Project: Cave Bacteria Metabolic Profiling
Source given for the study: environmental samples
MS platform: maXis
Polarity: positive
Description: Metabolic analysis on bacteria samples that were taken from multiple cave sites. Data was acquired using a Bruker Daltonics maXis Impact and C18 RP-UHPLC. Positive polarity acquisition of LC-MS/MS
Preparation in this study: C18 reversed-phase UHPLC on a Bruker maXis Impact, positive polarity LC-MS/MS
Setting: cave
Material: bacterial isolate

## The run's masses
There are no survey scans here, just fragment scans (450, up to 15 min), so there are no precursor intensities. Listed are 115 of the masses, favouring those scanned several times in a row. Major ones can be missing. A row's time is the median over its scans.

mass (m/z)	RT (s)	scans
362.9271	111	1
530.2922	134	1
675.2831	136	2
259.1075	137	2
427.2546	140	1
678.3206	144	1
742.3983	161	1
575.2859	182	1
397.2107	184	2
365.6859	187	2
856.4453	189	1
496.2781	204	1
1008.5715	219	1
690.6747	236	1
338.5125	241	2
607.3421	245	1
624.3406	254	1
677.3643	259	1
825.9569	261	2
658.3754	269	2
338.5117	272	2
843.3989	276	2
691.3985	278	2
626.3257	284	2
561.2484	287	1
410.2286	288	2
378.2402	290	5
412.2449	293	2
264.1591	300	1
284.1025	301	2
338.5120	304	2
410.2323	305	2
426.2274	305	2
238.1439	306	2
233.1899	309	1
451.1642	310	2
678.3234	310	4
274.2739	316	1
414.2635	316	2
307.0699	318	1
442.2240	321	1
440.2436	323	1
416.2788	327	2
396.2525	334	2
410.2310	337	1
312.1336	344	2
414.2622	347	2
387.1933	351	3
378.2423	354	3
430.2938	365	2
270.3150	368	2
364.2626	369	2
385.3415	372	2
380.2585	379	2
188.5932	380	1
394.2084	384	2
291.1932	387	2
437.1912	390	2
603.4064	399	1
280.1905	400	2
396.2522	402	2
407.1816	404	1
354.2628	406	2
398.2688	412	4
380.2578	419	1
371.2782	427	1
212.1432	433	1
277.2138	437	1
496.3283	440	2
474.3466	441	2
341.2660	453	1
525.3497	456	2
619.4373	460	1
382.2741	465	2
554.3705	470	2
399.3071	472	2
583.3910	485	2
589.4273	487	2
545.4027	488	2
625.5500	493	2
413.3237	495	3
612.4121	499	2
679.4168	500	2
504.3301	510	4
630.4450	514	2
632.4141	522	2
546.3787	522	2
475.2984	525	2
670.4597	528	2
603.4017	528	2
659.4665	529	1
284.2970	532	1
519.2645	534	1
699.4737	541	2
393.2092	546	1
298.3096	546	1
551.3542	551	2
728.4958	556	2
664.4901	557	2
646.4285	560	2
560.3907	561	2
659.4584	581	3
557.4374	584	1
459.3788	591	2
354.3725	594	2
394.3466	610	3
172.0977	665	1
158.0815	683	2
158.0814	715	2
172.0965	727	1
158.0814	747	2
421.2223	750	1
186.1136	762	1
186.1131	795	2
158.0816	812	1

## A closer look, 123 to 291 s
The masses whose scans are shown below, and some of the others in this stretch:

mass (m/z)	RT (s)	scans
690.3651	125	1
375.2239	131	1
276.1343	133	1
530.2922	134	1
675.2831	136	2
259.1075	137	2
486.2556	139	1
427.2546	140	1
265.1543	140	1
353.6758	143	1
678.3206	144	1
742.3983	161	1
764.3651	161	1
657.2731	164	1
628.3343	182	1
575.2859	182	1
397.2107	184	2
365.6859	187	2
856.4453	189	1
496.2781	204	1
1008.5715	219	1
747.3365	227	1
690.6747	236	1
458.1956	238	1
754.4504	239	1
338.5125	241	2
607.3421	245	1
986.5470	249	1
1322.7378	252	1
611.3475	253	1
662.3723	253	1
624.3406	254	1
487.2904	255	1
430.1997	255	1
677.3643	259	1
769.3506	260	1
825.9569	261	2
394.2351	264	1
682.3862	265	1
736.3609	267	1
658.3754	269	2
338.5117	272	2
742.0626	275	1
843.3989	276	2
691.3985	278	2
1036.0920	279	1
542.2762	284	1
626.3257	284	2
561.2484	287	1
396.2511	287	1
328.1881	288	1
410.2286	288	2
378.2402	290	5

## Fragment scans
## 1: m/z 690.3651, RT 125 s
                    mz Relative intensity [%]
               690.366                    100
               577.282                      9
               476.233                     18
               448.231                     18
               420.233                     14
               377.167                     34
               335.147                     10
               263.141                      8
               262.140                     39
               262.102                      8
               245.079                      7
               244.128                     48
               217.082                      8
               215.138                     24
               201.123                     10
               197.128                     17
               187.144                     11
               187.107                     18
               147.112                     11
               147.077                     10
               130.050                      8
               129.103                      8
Unknown.

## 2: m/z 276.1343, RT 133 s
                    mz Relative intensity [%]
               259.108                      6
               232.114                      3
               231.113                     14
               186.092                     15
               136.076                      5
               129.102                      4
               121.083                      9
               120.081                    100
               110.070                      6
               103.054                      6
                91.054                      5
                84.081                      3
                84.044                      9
Tentatively Cyclo(S-Phe-S-Gln), NC(=O)CCC1NC(=O)C(Cc2ccccc2)NC1=O or a related isomer (C14H17N3O3, [M+H]+). Confidence 0.64. Likely class: Carboxylic acids and derivatives.
Annotated peaks:
m/z 84.044 C4H6NO+
m/z 91.054 C7H7+
m/z 103.054 C8H7+
m/z 110.070 C5H8N3+
m/z 120.081 C8H10N+
m/z 136.076 C8H10NO+
m/z 186.092 C12H12NO+
m/z 231.113 C13H15N2O2+
m/z 259.108 C14H15N2O3+

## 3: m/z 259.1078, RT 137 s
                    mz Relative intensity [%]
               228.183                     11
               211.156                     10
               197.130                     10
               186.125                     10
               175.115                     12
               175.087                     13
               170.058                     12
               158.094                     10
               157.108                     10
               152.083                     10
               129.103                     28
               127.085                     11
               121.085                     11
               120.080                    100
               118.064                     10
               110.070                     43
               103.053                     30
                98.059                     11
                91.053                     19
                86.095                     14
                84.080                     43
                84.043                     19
Elutes with scan 2, and the two masses fit one molecule, C14H17N3O3, as [M+H]+ there and [M+H-NH3]+ here. From this scan alone: By mass alone: 84.080 C5H10N+. Commonly read as 84.080 (lysine or pipecolate immonium), though other structures fit.

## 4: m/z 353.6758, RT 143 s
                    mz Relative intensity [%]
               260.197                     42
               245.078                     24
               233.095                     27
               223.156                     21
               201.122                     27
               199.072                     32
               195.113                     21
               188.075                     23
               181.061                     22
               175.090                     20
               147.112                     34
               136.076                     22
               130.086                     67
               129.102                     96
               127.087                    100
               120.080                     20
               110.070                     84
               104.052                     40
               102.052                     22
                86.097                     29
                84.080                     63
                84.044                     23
By mass alone: 86.097 C5H12N+, 84.080 C5H10N+. Commonly read as 86.097 (leucine or isoleucine immonium), 84.080 (lysine or pipecolate immonium), though other structures fit.

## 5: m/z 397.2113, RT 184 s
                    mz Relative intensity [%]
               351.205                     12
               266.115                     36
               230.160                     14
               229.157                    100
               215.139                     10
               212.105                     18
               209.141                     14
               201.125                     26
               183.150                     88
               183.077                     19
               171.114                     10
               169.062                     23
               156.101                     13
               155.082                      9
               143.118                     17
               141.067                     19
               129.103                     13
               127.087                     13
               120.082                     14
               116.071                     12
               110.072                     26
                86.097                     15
Ion C18H29N4O6+, likely [M+H]+ of C18H28N4O6; structure open. A better scan would help confirm this. Confidence 0.80.
Annotated peaks:
m/z 86.097 C5H12N+
m/z 110.072 C5H8N3+
m/z 116.071 C5H10NO2+
m/z 120.082 C8H10N+
m/z 127.087 C6H11N2O+
m/z 129.103 C6H13N2O+
m/z 141.067 C6H9N2O2+
m/z 143.118 C7H15N2O+
m/z 155.082 C7H11N2O2+
m/z 169.062 C7H9N2O3+
m/z 171.114 C8H15N2O2+
m/z 183.077 C8H11N2O3+
m/z 183.150 C10H19N2O+
m/z 215.139 C10H19N2O3+
m/z 351.205 C17H27N4O4+

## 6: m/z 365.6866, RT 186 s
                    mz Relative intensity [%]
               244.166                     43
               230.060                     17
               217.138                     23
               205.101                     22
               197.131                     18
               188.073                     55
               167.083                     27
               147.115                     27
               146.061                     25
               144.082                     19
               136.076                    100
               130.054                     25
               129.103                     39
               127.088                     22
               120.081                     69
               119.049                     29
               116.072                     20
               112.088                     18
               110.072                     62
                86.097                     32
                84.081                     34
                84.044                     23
By mass alone: 116.072 C5H10NO2+, 86.097 C5H12N+, 84.081 C5H10N+. Commonly read as 86.097 (leucine or isoleucine immonium), 84.081 (lysine or pipecolate immonium), though other structures fit.

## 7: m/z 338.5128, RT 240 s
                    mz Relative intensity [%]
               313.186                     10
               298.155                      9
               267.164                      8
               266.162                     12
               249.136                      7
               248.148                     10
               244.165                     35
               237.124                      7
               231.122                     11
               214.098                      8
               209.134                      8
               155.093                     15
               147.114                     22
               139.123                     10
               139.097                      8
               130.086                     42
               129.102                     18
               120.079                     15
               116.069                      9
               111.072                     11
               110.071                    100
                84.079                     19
By mass alone: 84.079 C5H10N+. Commonly read as 84.079 (lysine or pipecolate immonium), though other structures fit.

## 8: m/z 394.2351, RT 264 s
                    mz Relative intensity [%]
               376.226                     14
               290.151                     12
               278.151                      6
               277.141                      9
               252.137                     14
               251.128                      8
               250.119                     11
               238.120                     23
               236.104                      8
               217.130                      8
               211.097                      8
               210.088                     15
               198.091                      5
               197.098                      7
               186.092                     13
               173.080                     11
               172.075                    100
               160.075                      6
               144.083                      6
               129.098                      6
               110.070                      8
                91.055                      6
Ranked ion formulas (unconfirmed): C20H32N3O5+ 0.32. Precursor loses H2O to 376.226.

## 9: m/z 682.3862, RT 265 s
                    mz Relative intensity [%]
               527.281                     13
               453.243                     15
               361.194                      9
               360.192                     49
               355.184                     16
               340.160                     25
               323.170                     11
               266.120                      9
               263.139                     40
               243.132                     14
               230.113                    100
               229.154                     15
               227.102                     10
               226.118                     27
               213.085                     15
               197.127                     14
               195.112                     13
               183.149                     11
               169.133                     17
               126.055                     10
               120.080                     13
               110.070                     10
No annotation.

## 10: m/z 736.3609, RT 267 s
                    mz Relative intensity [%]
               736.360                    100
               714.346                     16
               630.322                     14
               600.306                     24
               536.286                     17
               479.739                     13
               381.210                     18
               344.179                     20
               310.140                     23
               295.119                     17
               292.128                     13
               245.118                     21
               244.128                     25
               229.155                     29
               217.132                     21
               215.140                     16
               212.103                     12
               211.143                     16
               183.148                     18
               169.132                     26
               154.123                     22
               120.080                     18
Ion formula probably C38H50N5O10+. A better scan would help confirm this. Confidence 0.66.
Annotated peaks:
m/z 120.080 C8H10N+
m/z 154.123 C9H16NO+
m/z 212.103 C9H14N3O3+
m/z 215.140 C10H19N2O3+
m/z 229.155 C11H21N2O3+
m/z 245.118 C15H17O3+
m/z 310.140 C14H20N3O5+
m/z 736.360 C38H50N5O10+ precursor

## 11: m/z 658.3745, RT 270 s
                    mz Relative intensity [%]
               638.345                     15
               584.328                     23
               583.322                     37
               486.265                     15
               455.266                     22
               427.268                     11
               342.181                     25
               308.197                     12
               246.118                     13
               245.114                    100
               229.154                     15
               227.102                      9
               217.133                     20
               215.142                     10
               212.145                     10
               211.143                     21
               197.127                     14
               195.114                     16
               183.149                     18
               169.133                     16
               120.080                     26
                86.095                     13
By mass alone: 86.095 C5H12N+.

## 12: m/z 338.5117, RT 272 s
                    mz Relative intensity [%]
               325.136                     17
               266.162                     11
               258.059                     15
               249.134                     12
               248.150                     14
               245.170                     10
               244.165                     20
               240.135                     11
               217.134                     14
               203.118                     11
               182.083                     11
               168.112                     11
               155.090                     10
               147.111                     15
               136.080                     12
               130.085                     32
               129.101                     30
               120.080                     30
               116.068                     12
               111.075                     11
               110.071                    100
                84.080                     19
By mass alone: 84.080 C5H10N+. Commonly read as 84.080 (lysine or pipecolate immonium), though other structures fit.

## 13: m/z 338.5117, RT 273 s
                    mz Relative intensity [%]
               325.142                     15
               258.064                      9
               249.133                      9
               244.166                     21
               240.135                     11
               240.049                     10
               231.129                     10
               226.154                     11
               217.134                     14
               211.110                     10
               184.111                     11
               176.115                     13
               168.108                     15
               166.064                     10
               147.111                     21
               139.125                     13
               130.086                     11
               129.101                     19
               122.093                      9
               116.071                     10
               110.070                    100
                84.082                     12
By mass alone: 116.071 C5H10NO2+, 84.082 C5H10N+.

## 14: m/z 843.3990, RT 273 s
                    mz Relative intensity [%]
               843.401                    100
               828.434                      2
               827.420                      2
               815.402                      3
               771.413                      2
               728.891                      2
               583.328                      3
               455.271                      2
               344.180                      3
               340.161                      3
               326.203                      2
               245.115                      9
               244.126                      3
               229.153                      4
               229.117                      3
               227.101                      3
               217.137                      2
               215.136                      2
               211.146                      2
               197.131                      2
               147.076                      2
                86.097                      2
Ion formula probably C41H56N8NaO10+. Another ion of the same compound would help confirm this. Confidence 0.68.
Annotated peaks:
m/z 86.097 C5H12N+
m/z 147.076 C5H11N2O3+
m/z 815.402 C40H56N8NaO9+
m/z 843.401 C41H56N8NaO10+ precursor

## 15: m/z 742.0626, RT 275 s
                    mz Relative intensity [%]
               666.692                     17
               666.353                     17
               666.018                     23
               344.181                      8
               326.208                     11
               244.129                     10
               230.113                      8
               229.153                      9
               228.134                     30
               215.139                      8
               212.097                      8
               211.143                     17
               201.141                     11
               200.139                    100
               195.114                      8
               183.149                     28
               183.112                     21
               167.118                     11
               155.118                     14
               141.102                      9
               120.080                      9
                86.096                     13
By mass alone: 86.096 C5H12N+.

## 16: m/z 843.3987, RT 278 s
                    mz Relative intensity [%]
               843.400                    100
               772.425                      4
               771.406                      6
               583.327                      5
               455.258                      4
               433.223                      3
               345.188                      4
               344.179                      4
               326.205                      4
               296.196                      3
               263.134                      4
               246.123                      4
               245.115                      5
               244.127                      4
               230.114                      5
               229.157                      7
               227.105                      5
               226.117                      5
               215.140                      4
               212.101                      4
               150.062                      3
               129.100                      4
Ion C41H56N8NaO10+, likely [M+Na]+ of C41H56N8O10; structure open. Another ion of the same compound would help confirm this. Confidence 0.71.

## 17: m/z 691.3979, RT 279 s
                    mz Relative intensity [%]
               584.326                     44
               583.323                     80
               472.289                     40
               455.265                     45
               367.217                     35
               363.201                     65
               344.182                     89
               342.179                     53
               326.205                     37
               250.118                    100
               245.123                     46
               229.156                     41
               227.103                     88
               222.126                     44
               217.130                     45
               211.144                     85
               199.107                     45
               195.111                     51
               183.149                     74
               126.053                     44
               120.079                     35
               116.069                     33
By mass alone: 116.069 C5H10NO2+.

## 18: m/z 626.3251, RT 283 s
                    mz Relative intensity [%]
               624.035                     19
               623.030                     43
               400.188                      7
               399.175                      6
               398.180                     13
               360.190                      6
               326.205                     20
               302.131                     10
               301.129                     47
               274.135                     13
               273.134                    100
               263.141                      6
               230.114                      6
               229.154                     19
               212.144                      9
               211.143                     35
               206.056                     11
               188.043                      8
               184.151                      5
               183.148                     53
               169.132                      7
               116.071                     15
Ion C31H44N7O7+, likely [M+H]+ of C31H43N7O7; structure open. Confidence 0.83.
Annotated peaks:
m/z 116.071 C5H10NO2+
m/z 206.056 C9H8N3O3+
m/z 229.154 C11H21N2O3+
m/z 399.175 C19H23N6O4+

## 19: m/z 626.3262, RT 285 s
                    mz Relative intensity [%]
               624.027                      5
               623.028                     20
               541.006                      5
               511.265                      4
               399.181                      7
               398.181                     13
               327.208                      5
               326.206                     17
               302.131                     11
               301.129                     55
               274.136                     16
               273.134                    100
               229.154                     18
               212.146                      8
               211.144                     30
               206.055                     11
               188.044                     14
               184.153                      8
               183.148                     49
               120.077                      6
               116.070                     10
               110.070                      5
Ion C31H44N7O7+, likely [M+H]+ of C31H43N7O7; structure open. Confidence 0.84.
Annotated peaks:
m/z 110.070 C5H8N3+
m/z 116.070 C5H10NO2+
m/z 120.077 C3H10N3O2+
m/z 183.148 C10H19N2O+
m/z 188.044 C9H6N3O2+
m/z 211.144 C11H19N2O2+
m/z 229.154 C11H21N2O3+

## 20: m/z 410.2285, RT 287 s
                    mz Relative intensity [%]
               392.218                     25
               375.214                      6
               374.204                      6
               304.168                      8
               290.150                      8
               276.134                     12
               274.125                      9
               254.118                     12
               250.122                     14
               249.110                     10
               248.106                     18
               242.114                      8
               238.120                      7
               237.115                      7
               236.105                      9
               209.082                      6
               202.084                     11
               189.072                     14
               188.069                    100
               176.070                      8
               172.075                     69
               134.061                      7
Ranked ion formulas (unconfirmed): C18H37NO7P+ 0.59; C20H32N3O6+ 0.40. Top candidate: [M+H]+ of C18H36NO7P. Assuming C18H37NO7P+: fragments: 392.218 C18H35NO6P+, 304.168 C14H27NO4P+, 290.150 C13H25NO4P+, 276.134 C12H23NO4P+, 254.118 C9H21NO5P+, 250.122 C10H21NO4P+, 248.106 C10H19NO4P+, 242.114 C8H21NO5P+, 238.120 C9H21NO4P+, 236.105 C9H19NO4P+, 209.082 C11H13O4+, 176.070 C10H10NO2+, 134.061 C8H8NO+. Precursor loses H2O to 392.218.

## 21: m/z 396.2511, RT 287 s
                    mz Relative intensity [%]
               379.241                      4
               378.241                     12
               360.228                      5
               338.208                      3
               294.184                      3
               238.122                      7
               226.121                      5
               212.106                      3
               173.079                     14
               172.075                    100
Ion C25H34NO3+, likely [M+H]+ of C25H33NO3; structure open. Confidence 0.75.
Annotated peaks:
m/z 172.075 C11H10NO+
m/z 226.121 C15H16NO+
m/z 238.122 C16H16NO+
m/z 378.241 C25H32NO2+

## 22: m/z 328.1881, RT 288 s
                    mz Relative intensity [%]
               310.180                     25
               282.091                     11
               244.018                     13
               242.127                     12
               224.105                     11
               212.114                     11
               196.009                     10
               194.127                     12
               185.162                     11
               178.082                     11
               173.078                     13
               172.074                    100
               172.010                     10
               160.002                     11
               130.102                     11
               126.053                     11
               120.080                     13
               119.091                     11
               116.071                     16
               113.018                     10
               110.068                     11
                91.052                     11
Precursor loses H2O to 310.180. By mass alone: 116.071 C5H10NO2+.

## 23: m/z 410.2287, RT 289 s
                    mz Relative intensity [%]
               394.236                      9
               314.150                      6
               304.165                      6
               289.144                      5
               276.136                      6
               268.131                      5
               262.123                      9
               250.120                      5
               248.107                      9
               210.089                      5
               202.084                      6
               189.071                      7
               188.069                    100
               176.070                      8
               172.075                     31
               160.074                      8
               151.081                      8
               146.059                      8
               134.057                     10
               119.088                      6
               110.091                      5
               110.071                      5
Ranked ion formulas (unconfirmed): C20H32N3O6+ 0.34.

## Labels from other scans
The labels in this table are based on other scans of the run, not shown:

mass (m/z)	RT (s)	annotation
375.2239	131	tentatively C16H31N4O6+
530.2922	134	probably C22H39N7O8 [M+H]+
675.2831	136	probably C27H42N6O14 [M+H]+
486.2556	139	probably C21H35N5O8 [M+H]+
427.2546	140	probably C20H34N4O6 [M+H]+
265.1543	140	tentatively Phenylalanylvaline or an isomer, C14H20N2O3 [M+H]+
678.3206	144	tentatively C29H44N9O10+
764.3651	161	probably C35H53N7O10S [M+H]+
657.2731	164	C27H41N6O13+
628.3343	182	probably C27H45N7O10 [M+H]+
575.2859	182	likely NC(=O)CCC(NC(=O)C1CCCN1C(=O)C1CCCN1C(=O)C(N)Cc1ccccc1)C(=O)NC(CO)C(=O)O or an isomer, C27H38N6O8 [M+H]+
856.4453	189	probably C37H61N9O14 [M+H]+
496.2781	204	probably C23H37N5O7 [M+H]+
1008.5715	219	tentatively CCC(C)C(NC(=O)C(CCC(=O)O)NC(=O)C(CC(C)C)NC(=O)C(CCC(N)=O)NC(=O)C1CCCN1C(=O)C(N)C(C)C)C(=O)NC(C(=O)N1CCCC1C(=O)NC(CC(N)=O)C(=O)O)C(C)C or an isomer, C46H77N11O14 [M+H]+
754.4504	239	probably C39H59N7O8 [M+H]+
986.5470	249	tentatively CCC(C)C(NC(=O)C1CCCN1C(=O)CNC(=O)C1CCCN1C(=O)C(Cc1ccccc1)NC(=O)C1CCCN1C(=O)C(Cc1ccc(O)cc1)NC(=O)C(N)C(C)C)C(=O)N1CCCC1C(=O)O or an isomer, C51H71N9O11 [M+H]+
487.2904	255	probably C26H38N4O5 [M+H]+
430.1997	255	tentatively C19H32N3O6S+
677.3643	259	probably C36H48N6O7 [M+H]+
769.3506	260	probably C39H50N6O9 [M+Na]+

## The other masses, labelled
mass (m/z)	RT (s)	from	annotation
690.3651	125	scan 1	unlabelled
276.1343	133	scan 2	tentatively Cyclo(S-Phe-S-Gln) or an isomer, C14H17N3O3 [M+H]+
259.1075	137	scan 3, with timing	probably [M+H-NH3]+ of the molecule that gives 276.1343 (tentatively Cyclo(S-Phe-S-Gln) or an isomer)
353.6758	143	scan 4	unlabelled
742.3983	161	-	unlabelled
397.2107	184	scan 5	probably C18H28N4O6 [M+H]+
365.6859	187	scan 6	unlabelled
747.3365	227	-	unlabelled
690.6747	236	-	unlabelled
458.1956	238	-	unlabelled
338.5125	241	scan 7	unlabelled
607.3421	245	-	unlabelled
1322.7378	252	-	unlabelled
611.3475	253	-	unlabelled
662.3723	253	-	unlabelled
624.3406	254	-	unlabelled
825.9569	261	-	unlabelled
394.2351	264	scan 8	unlabelled
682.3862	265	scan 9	unlabelled
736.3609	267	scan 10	tentatively C38H50N5O10+
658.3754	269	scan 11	unlabelled
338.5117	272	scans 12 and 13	unlabelled
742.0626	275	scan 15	unlabelled
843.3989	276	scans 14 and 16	probably C41H56N8O10 [M+Na]+
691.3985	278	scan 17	unlabelled
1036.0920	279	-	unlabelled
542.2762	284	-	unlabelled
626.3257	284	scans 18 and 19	probably C31H43N7O7 [M+H]+
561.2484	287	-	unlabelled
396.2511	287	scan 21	probably C25H33NO3 [M+H]+
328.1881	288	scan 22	unlabelled
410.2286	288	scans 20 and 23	unlabelled
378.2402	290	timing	probably [M+H-H2O]+ of the molecule that gives 396.2511 (C25H33NO3)

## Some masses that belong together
- At 133 s, 2 masses probably come from one molecule, tentatively Cyclo(S-Phe-S-Gln) or an isomer (C14H17N3O3): 276.1343 [M+H]+ and 259.1075 [M+H-NH3]+.
- At 287 s, 2 masses probably come from one molecule, C25H33NO3: 396.2511 [M+H]+ and 378.2402 [M+H-H2O]+.